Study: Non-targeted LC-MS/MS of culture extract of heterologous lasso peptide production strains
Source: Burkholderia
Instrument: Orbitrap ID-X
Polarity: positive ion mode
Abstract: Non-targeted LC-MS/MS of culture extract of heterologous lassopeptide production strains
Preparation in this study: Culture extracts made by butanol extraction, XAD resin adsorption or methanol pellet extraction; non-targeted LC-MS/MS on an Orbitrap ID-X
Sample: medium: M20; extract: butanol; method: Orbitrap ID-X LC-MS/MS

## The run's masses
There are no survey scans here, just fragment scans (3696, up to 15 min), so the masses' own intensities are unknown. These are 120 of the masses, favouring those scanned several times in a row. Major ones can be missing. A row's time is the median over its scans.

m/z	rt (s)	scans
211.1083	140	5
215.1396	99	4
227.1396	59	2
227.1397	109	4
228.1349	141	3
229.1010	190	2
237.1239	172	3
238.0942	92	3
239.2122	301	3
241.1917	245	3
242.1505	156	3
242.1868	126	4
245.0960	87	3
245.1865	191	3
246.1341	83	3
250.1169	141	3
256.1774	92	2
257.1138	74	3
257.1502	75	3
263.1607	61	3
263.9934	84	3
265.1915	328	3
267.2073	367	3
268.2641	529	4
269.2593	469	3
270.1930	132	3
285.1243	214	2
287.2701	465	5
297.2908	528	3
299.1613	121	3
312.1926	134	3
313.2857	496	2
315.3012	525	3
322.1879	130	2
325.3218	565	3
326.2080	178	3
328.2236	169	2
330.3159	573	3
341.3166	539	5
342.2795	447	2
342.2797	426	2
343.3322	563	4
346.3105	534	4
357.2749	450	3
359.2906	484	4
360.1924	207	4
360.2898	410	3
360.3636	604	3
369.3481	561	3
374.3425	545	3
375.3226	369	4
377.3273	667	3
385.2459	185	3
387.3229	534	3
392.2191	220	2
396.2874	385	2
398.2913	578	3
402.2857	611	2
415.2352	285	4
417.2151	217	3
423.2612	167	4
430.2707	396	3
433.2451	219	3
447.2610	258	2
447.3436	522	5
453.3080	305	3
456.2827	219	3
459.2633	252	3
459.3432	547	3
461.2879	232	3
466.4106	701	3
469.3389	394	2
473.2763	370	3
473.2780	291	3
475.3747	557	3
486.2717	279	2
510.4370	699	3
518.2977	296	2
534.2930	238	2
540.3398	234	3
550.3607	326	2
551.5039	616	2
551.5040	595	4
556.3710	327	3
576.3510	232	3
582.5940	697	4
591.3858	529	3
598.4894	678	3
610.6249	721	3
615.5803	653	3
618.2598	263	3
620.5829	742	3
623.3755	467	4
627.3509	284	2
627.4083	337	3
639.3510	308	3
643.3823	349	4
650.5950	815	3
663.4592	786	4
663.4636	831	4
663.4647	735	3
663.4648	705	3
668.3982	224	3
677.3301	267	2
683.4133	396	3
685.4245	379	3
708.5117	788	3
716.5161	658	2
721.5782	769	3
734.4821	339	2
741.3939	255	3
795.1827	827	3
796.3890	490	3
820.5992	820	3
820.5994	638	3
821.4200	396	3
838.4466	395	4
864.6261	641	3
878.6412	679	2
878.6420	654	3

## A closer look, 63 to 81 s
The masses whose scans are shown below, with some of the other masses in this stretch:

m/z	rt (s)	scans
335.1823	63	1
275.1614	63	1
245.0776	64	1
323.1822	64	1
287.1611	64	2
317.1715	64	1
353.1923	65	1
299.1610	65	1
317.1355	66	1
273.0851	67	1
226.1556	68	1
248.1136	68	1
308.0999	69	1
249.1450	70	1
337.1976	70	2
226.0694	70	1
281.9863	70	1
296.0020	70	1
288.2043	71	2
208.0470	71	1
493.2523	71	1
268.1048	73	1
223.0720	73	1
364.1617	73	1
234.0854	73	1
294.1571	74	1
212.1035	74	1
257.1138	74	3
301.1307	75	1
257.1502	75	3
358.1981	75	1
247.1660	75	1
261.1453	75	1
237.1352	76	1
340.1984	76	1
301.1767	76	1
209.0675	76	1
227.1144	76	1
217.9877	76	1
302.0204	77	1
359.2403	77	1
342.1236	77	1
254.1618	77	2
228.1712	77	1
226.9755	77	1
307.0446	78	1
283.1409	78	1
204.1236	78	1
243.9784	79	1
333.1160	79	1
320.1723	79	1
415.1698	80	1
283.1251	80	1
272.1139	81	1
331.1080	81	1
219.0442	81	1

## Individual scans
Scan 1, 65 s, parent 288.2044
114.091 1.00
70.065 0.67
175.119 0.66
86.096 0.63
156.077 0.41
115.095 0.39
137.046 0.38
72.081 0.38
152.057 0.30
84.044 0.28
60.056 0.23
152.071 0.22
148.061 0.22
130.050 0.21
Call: Likely formula C12H25N5O3 ([M+H]+, ion C12H26N5O3+). Likely class: Carboxylic acids and derivatives.
Peaks:
- 175.119 C6H15N4O2+
- 156.077 C6H10N3O2+
- 152.071 C8H10NO2+
- 152.057 C5H6N5O+
- 137.046 C5H5N4O+
- 130.050 C5H8NO3+
- 114.091 C6H12NO+
- 86.096 C5H12N+
- 84.044 C4H6NO+
- 72.081 C4H10N+
- 70.065 C4H8N+

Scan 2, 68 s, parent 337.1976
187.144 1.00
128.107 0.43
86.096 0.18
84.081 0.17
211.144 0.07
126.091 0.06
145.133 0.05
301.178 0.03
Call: Likely formula C14H28N2O7 ([M+H]+, ion C14H29N2O7+).
Peaks:
- 211.144 C11H19N2O2+
- 187.144 C9H19N2O2+
- 145.133 C7H17N2O+
- 128.107 C7H14NO+
- 126.091 C7H12NO+
- 86.096 C5H12N+
- 84.081 C5H10N+

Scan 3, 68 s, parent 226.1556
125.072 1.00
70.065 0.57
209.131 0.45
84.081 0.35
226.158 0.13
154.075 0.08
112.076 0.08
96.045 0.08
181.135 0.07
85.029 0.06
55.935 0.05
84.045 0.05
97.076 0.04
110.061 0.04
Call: Likely formula C11H19N3O2 ([M+H]+, ion C11H20N3O2+). Likely class: Carboxylic acids and derivatives.
Peaks:
- 125.072 C6H9N2O+
- 112.076 C6H10NO+
- 97.076 C5H9N2+
- 96.045 C5H6NO+
- 85.029 C4H5O2+
- 84.081 C5H10N+
- 84.045 C4H6NO+
- 70.065 C4H8N+

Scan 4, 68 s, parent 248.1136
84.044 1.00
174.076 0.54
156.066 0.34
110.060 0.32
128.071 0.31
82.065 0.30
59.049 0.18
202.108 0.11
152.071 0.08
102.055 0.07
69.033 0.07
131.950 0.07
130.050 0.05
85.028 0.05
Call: Likely formula C10H17NO6 ([M+H]+, ion C10H18NO6+). Likely class: Carboxylic acids and derivatives.
Structure candidates for C10H17NO6 [M+H]+, most likely first:
- COC(=O)CC(C)NC(CCC(=O)O)C(=O)O (in silico): 0.11
- other: 0.89
Peaks:
- 202.108 C9H16NO4+ loss of CH2O2
- 174.076 C7H12NO4+ loss of C3H6O2
- 156.066 C7H10NO3+ loss of C3H8O3
- 152.071 C8H10NO2+
- 130.050 C5H8NO3+
- 128.071 C6H10NO2+
- 110.060 C6H8NO+
- 102.055 C4H8NO2+
- 85.028 C4H5O2+
- 84.044 C4H6NO+
- 82.065 C5H8N+
- 69.033 C4H5O+
- 59.049 C3H7O+

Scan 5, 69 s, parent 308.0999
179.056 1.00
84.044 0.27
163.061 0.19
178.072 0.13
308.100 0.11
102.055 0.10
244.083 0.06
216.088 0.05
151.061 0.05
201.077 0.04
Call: Likely formula C12H13N5O5 ([M+H]+, ion C12H14N5O5+). Likely class: Carboxylic acids and derivatives.
Peaks:
- 308.100 C12H14N5O5+ (precursor)
- 244.083 C11H10N5O2+ loss of CH2O2 + H2O
- 216.088 C10H10N5O+ loss of C2H4O4
- 201.077 C10H9N4O+
- 179.056 C7H7N4O2+
- 178.072 C7H8N5O+
- 163.061 C7H7N4O+
- 151.061 C6H7N4O+
- 102.055 C4H8NO2+
- 84.044 C4H6NO+

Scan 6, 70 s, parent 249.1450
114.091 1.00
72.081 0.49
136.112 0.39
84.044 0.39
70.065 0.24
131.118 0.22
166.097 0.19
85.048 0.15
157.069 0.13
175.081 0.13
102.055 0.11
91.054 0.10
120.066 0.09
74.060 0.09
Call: Tentative composition C10H21N2O5+. This ion alone may not settle the call.
Peaks:
- 136.112 C9H14N+
- 131.118 C6H15N2O+
- 120.066 C4H10NO3+
- 114.091 C6H12NO+
- 102.055 C4H8NO2+
- 91.054 C7H7+
- 84.044 C4H6NO+
- 74.060 C3H8NO+
- 72.081 C4H10N+
- 70.065 C4H8N+

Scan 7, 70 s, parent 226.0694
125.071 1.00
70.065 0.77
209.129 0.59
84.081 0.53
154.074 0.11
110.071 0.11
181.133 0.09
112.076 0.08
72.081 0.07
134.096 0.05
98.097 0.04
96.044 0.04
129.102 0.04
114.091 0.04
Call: Ion formula C8H13NNaO5+; adduct and structure open. This ion alone may not settle the call. Much of the strong signal is not assigned to this ion.

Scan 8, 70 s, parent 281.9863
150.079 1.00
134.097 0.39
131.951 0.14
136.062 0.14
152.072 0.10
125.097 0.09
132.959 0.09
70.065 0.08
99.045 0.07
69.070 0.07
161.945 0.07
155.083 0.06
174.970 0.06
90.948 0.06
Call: Small ions: 70.065 C4H8N+, 69.070 C5H9+.

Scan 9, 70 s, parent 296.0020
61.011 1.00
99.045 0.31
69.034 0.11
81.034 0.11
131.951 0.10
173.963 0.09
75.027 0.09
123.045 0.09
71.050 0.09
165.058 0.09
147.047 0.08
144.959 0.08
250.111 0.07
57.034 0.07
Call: Small ions: 81.034 C5H5O+, 71.050 C4H7O+, 69.034 C4H5O+, 57.034 C3H5O+.

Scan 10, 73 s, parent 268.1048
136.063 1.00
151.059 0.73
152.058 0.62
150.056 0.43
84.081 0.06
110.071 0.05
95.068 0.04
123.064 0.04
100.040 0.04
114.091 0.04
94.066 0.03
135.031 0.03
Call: [M+H]+ of C10H13N5O4, probably Adenosine, Nc1ncnc2c1ncn2C1OC(CO)C(O)C1O. Likely class: Purine nucleosides.
Structure candidates for C10H13N5O4 [M+H]+, most likely first:
- Adenosine, Nc1ncnc2c1ncn2C1OC(CO)C(O)C1O: 0.72
- other: 0.28
Peaks:
- 152.058 C7H8N2O2+•
- 136.063 C5H6N5+ protonated adenine
- 110.071 C5H8N3+
- 84.081 C5H10N+

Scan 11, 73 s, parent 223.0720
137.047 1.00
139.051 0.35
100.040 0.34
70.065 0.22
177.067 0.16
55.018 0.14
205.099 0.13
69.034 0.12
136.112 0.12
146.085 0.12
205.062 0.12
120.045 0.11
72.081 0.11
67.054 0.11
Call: Ion formula C10H11N2O4+; adduct and structure open.
Peaks:
- 139.051 C6H7N2O2+ loss of C4H4O2
- 137.047 C7H7NO2+•
- 120.045 C7H6NO+
- 100.040 C4H6NO2+
- 70.065 C4H8N+
- 69.034 C4H5O+
- 67.054 C5H7+
- 55.018 C3H3O+

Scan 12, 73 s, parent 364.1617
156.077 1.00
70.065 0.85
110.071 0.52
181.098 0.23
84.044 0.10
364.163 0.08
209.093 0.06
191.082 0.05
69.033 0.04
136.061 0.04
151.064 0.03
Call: Likely formula C16H21N5O5 ([M+H]+, ion C16H22N5O5+). Likely class: Polypeptides.
Structure candidates, most likely first:
- O=C1CCC(C(=O)N2CCCC2C(=O)NC(Cc2cnc[nH]2)C(=O)O)N1 as [M+H]+ (in silico): 0.17
- NC(CCC(=O)O)C(=O)N1CCCC1C(=O)NC(Cc1cnc[nH]1)C(=O)O as [M+H-H2O]+: 0.08
- O=C1CCC(C(=O)NC(CC2C=NC=N2)C(=O)N2CCCC2C(=O)O)N1 as [M+H]+: 0.03
- other: 0.72
Peaks:
- 364.163 C16H22N5O5+ (precursor)
- 209.093 C10H13N2O3+
- 191.082 C10H11N2O2+
- 181.098 C9H13N2O2+
- 156.077 C6H10N3O2+
- 110.071 C5H8N3+
- 84.044 C4H6NO+
- 70.065 C4H8N+

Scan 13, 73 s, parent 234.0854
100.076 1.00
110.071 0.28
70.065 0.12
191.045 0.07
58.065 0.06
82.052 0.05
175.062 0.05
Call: Tentative composition C9H13N3NaO3+. This ion alone may not settle the call.
Peaks:
- 110.071 C5H8N3+
- 100.076 C5H10NO+
- 70.065 C4H8N+
- 58.065 C3H8N+

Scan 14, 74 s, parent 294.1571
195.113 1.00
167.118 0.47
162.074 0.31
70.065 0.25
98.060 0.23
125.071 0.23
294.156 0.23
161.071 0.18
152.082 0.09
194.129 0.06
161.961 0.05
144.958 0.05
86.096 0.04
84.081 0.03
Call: Candidate ion formulas, none certain: C13H20N5O3+ 0.66. Top candidate: [M+H]+ of C13H19N5O3. Under C13H20N5O3+: fragment formulas: 195.113 C10H15N2O2+, 194.129 C10H16N3O+, 167.118 C9H15N2O+, 161.071 C9H9N2O+, 152.082 C7H10N3O+, 125.071 C6H9N2O+, 98.060 C5H8NO+, 86.096 C5H12N+, 70.065 C4H8N+.

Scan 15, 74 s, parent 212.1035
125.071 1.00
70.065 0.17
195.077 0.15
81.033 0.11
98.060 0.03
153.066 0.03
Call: Likely formula C9H13N3O3 ([M+H]+, ion C9H14N3O3+). Likely class: Carboxylic acids and derivatives.
Structure candidates for C9H13N3O3 [M+H]+, most likely first:
- NC(=O)CC1NC(=O)C2CCCN2C1=O (in silico): 0.12
- other: 0.88
Peaks:
- 195.077 C9H11N2O3+ loss of NH3
- 125.071 C6H9N2O+ loss of C3H5NO2
- 81.033 C5H5O+
- 70.065 C4H8N+

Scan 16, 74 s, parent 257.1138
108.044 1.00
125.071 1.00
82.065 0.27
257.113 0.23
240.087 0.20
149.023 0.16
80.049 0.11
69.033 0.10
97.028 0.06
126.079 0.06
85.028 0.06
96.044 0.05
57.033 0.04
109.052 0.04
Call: Tentatively 1-(beta-Ribofuranosyl)-1,4-dihydronicotinamide, NC(=O)C1=CN(C2OC(CO)C(O)C2O)C=CC1 (C11H16N2O5, [M+H]+).
Structure candidates for C11H16N2O5 [M+H]+, most likely first:
- 1-(beta-Ribofuranosyl)-1,4-dihydronicotinamide, NC(=O)C1=CN(C2OC(CO)C(O)C2O)C=CC1: 0.52
- other: 0.48
Peaks:
- 257.113 C11H17N2O5+ (precursor)
- 240.087 C11H14NO5+ loss of NH3
- 149.023 C8H5O3+
- 125.071 C6H9N2O+
- 108.044 C6H6NO+
- 97.028 C5H5O2+
- 96.044 C5H6NO+
- 85.028 C4H5O2+
- 82.065 C5H8N+
- 80.049 C5H6N+
- 69.033 C4H5O+
- 57.033 C3H5O+

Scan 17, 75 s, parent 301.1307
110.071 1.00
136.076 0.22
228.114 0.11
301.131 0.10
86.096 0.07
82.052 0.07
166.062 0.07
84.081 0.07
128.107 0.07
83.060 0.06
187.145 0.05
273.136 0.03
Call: Likely formula C15H16N4O3 ([M+H]+, ion C15H17N4O3+). Likely class: Carboxylic acids and derivatives.
Structure candidates, most likely first:
- O=C1NC(Cc2cnc[nH]2)C(=O)NC1Cc1ccc(O)cc1 as [M+H]+ (in silico): 0.19
- YH dipeptide, NC(Cc1ccc(O)cc1)C(=O)NC(Cc1cnc[nH]1)C(=O)O as [M+H-H2O]+: 0.05
- other: 0.76
Peaks:
- 301.131 C15H17N4O3+ (precursor)
- 228.114 C13H14N3O+ loss of C2H3NO2
- 166.062 C7H8N3O2+
- 136.076 C8H10NO+
- 110.071 C5H8N3+
- 86.096 C5H12N+
- 84.081 C5H10N+
- 83.060 C4H7N2+

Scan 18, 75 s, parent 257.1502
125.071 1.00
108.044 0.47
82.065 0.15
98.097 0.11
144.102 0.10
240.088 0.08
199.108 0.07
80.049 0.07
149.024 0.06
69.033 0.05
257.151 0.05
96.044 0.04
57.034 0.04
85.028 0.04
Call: Tentative composition C12H21N2O4+.
Peaks:
- 257.151 C12H21N2O4+ (precursor)
- 199.108 C9H15N2O3+ loss of C3H6O
- 144.102 C7H14NO2+
- 125.071 C6H9N2O+
- 108.044 C6H6NO+
- 98.097 C6H12N+
- 96.044 C5H6NO+
- 82.065 C5H8N+
- 80.049 C5H6N+
- 69.033 C4H5O+
- 57.034 C3H5O+

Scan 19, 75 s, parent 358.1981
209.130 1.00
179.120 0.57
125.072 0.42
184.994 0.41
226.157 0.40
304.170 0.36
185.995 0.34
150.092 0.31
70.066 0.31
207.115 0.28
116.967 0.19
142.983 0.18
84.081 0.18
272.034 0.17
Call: Small ions: 84.081 C5H10N+, 70.066 C4H8N+. Often a marker: 84.081 (lysine or pipecolate immonium), 70.066 (proline immonium); isomers are possible.

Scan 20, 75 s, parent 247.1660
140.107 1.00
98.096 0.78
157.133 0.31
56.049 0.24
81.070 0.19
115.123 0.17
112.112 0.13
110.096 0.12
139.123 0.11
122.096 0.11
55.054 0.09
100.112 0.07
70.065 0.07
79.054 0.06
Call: Likely formula C11H22N2O4 ([M+H]+, ion C11H23N2O4+).
Peaks:
- 157.133 C8H17N2O+ loss of C3H6O3
- 140.107 C8H14NO+
- 139.123 C8H15N2+
- 122.096 C8H12N+
- 115.123 C6H15N2+
- 112.112 C7H14N+
- 110.096 C7H12N+
- 100.112 C6H14N+
- 98.096 C6H12N+
- 81.070 C6H9+
- 79.054 C6H7+
- 70.065 C4H8N+
- 56.049 C3H6N+
- 55.054 C4H7+

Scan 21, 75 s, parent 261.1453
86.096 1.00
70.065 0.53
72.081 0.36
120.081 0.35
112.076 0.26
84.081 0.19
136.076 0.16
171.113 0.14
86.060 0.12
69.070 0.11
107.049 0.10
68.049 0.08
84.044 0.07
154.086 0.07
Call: [M+H]+ of C11H20N2O5; a weak lead is Leu-Glu, CC(C)CC(N)C(=O)NC(CCC(=O)O)C(=O)O or something close to it. Likely class: Carboxylic acids and derivatives.
Peaks:
- 171.113 C8H15N2O2+ loss of C3H6O3
- 154.086 C8H12NO2+
- 136.076 C8H10NO+
- 120.081 C8H10N+
- 112.076 C6H10NO+
- 107.049 C7H7O+
- 86.096 C5H12N+
- 86.060 C4H8NO+
- 84.081 C5H10N+
- 84.044 C4H6NO+
- 72.081 C4H10N+
- 70.065 C4H8N+
- 69.070 C5H9+
- 68.049 C4H6N+

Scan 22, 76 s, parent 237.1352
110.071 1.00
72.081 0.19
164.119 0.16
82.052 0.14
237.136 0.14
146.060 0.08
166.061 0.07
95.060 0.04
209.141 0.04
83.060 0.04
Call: Ion formula C11H17N4O2+; adduct and structure open. Likely class: Carboxylic acids and derivatives.
Peaks:
- 237.136 C11H17N4O2+ (precursor)
- 166.061 C7H8N3O2+ loss of C4H9N
- 164.119 C9H14N3+ loss of C2H3NO2
- 146.060 C9H8NO+ loss of C2H9N3O
- 110.071 C5H8N3+
- 95.060 C5H7N2+
- 72.081 C4H10N+

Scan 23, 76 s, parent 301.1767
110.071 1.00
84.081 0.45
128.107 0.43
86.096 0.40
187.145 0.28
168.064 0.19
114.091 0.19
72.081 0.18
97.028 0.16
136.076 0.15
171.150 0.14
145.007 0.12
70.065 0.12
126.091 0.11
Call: Tentative composition C14H25N2O5+. This spectrum alone may not be enough to confirm it.
Peaks:
- 187.145 C9H19N2O2+
- 171.150 C9H19N2O+
- 136.076 C8H10NO+
- 128.107 C7H14NO+
- 126.091 C7H12NO+
- 114.091 C6H12NO+
- 97.028 C5H5O2+
- 86.096 C5H12N+
- 84.081 C5H10N+
- 72.081 C4H10N+
- 70.065 C4H8N+

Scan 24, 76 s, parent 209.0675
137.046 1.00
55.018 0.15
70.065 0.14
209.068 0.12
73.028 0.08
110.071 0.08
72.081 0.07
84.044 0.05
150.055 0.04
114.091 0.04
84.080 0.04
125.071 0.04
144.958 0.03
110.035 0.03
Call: Likely formula C8H8N4O3 ([M+H]+, ion C8H9N4O3+). Likely class: Imidazopyrimidines.
Structure candidates for C8H8N4O3 [M+H]+, most likely first:
- 3-(6-oxo-1H-purin-9-yl)propanoic acid, O=C(O)CCn1cnc2c(=O)[nH]cnc21: 0.48
- other: 0.52
Peaks:
- 209.068 C8H9N4O3+ (precursor)
- 137.046 C5H5N4O+ loss of C3H4O2
- 110.071 C5H8N3+ loss of C3HNO3
- 84.044 C4H6NO+
- 73.028 C3H5O2+
- 55.018 C3H3O+

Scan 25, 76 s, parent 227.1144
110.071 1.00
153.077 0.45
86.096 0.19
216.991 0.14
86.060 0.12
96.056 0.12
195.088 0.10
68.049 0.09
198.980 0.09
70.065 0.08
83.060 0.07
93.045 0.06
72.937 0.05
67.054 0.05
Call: Likely formula C9H14N4O3 ([M+H]+, ion C9H15N4O3+).
Structure candidates for C9H14N4O3 [M+H]+, most likely first:
- Carnosine, NCCC(=O)NC(Cc1cnc[nH]1)C(=O)O: 0.12
- Alanylhistidine, CC(N)C(=O)NC(Cc1cnc[nH]1)C(=O)O: 0.05
- CC(NC(=O)C(N)Cc1cnc[nH]1)C(=O)O: 0.04
- other: 0.79
Peaks:
- 195.088 C8H11N4O2+ loss of CH4O
- 153.077 C6H9N4O+ loss of C3H6O2
- 110.071 C5H8N3+
- 96.056 C4H6N3+
- 93.045 C5H5N2+
- 86.096 C5H12N+
- 86.060 C4H8NO+
- 83.060 C4H7N2+
- 70.065 C4H8N+
- 68.049 C4H6N+
- 67.054 C5H7+

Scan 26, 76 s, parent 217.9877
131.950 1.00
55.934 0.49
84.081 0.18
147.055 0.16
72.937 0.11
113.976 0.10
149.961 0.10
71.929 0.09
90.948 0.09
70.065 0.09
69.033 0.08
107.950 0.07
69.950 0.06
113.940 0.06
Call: Likely inorganic or metal-containing ion.

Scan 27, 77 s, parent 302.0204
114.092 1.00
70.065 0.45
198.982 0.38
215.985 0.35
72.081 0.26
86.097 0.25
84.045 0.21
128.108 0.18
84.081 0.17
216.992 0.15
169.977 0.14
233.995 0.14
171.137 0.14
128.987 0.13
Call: Neutral losses: C5H8O4 to 169.977. Small ions: 86.097 C5H12N+, 84.081 C5H10N+, 84.045 C4H6NO+, 72.081 C4H10N+, 70.065 C4H8N+. Often a marker: 86.097 (leucine or isoleucine immonium), 84.081 (lysine or pipecolate immonium), 84.045 (glutamate or glutamine fragment); isomers are possible.

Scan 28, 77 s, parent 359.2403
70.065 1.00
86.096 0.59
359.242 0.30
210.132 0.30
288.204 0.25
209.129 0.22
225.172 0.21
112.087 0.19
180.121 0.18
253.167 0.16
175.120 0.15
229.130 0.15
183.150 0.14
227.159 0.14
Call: Likely formula C15H30N6O4 ([M+H]+, ion C15H31N6O4+).
Peaks:
- 359.242 C15H31N6O4+ (precursor)
- 253.167 C12H21N4O2+
- 229.130 C9H17N4O3+
- 209.129 C11H17N2O2+
- 183.150 C10H19N2O+
- 175.120 C6H15N4O2+
- 112.087 C5H10N3+
- 86.096 C5H12N+
- 70.065 C4H8N+

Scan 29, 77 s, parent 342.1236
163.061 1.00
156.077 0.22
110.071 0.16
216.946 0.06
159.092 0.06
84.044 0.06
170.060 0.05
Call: Small ions: 159.092 C10H11N2+, 156.077 C6H10N3O2+, 110.071 C5H8N3+, 84.044 C4H6NO+. Often a marker: 110.071 (histidine immonium); isomers are possible. Candidate ion formulas, none certain: C13H20N5O4S+ 0.18.

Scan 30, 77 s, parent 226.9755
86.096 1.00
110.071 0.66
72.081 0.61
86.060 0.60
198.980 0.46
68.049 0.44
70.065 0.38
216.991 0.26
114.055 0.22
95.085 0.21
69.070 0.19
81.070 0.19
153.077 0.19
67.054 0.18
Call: Neutral losses: CO to 198.980.

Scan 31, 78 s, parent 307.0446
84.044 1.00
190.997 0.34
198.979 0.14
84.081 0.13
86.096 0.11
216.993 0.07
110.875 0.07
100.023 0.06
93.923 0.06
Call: Tentative composition C10H12KN4O5+. This ion alone may not settle the call.
Peaks:
- 84.081 C5H10N+
- 84.044 C4H6NO+

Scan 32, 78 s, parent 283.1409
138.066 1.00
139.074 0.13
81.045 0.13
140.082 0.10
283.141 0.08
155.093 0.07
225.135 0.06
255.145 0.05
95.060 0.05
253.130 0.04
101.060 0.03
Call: Likely formula C12H18N4O4 ([M+H]+, ion C12H19N4O4+).
Peaks:
- 283.141 C12H19N4O4+ (precursor)
- 255.145 C11H19N4O3+ loss of CO
- 253.130 C11H17N4O3+ loss of CH2O
- 225.135 C10H17N4O2+ loss of C2H2O2
- 155.093 C6H11N4O+
- 140.082 C6H10N3O+
- 139.074 C6H9N3O+•
- 138.066 C6H8N3O+
- 95.060 C5H7N2+
- 81.045 C4H5N2+

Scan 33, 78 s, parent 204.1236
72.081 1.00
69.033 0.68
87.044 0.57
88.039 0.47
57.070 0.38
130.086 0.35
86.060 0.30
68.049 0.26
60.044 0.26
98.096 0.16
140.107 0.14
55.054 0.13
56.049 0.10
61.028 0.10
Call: Ion formula C9H18NO4+; adduct and structure open.
Peaks:
- 140.107 C8H14NO+ loss of CH2O2 + H2O
- 130.086 C6H12NO2+ loss of C3H6O2
- 98.096 C6H12N+
- 88.039 C3H6NO2+
- 87.044 C4H7O2+
- 86.060 C4H8NO+
- 72.081 C4H10N+
- 69.033 C4H5O+
- 68.049 C4H6N+
- 61.028 C2H5O2+
- 60.044 C2H6NO+
- 57.070 C4H9+
- 56.049 C3H6N+
- 55.054 C4H7+

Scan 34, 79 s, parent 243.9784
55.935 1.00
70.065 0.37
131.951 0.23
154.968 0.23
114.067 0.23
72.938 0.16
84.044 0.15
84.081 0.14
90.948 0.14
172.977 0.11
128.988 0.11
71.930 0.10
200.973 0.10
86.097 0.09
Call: Likely inorganic or metal-containing ion.

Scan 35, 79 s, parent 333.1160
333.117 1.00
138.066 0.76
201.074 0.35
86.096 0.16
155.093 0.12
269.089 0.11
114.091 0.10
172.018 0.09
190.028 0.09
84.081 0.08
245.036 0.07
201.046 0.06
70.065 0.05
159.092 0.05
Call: Neutral losses: C5H8O4 to 201.074. Small ions: 155.093 C6H11N4O+, 138.066 C6H8N3O+, 86.096 C5H12N+, 84.081 C5H10N+, 70.065 C4H8N+. Often a marker: 86.096 (leucine or isoleucine immonium); isomers are possible.

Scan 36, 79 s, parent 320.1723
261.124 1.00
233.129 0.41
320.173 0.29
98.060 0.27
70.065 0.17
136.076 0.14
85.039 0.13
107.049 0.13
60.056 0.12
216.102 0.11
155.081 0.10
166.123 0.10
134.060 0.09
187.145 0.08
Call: Likely formula C15H21N5O3 ([M+H]+, ion C15H22N5O3+).
Structure candidates for C15H21N5O3 [M+H]+, most likely first:
- N=C(N)NCCCC1NC(=O)C(Cc2ccc(O)cc2)NC1=O: 0.50
- other: 0.50
Peaks:
- 320.173 C15H22N5O3+ (precursor)
- 261.124 C14H17N2O3+ loss of CH5N3
- 233.129 C13H17N2O2+ loss of C2H5N3O
- 216.102 C13H14NO2+
- 187.145 C9H19N2O2+
- 166.123 C10H16NO+
- 155.081 C7H11N2O2+
- 136.076 C8H10NO+
- 134.060 C8H8NO+
- 107.049 C7H7O+
- 98.060 C5H8NO+
- 85.039 C3H5N2O+
- 70.065 C4H8N+

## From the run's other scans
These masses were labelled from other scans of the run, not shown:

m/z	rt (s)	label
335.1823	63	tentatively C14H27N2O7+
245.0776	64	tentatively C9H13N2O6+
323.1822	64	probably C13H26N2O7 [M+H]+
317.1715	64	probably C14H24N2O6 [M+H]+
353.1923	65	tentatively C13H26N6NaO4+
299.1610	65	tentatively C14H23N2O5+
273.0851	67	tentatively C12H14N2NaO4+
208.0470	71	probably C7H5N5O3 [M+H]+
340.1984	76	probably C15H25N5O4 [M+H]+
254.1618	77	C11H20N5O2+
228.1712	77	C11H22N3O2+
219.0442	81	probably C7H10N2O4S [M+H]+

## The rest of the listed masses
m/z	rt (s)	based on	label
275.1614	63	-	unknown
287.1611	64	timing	probably [M+H-2H2O]+ of the molecule that gives 323.1822 (C13H26N2O7)
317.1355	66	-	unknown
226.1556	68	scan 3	probably C11H19N3O2 [M+H]+
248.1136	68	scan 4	probably C10H17NO6 [M+H]+
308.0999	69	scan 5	probably C12H13N5O5 [M+H]+
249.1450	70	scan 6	tentatively C10H21N2O5+
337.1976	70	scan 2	probably C14H28N2O7 [M+H]+
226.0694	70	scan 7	probably C8H13NNaO5+ (the spectrum may be mixed)
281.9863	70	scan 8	unknown
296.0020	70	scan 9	unknown
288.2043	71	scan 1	probably C12H25N5O3 [M+H]+
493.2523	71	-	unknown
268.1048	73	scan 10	likely Adenosine, C10H13N5O4 [M+H]+
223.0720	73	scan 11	C10H11N2O4+
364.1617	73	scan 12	probably C16H21N5O5 [M+H]+
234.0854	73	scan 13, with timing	probably [M+Na]+ of the molecule that gives 212.1035 (C9H13N3O3)
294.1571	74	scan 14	unknown
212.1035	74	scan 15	probably C9H13N3O3 [M+H]+
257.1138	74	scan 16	tentatively 1-(beta-Ribofuranosyl)-1,4-dihydronicotinamide, C11H16N2O5 [M+H]+
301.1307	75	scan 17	probably C15H16N4O3 [M+H]+
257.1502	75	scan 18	tentatively C12H21N2O4+
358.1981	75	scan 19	unknown
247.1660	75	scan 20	probably C11H22N2O4 [M+H]+
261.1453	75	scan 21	tentatively Leu-Glu or an isomer, C11H20N2O5 [M+H]+
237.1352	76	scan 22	C11H17N4O2+
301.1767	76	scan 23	tentatively C14H25N2O5+
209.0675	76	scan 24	probably C8H8N4O3 [M+H]+
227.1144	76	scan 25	probably C9H14N4O3 [M+H]+
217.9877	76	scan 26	probably an inorganic or metal-containing ion
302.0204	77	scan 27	unknown
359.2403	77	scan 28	probably C15H30N6O4 [M+H]+
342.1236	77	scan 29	unknown
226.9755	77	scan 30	unknown
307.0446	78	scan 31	tentatively C10H12KN4O5+
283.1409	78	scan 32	probably C12H18N4O4 [M+H]+
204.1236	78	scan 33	C9H18NO4+
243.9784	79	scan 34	probably an inorganic or metal-containing ion
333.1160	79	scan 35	unknown
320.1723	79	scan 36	probably C15H21N5O3 [M+H]+
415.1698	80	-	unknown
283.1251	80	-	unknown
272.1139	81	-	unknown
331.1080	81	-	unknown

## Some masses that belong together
- At 64 s, 2 masses probably come from one molecule, C13H26N2O7: 323.1822 [M+H]+ and 287.1611 [M+H-2H2O]+.
- At 74 s, 2 masses probably come from one molecule, C9H13N3O3: 212.1035 [M+H]+ and 234.0854 [M+Na]+.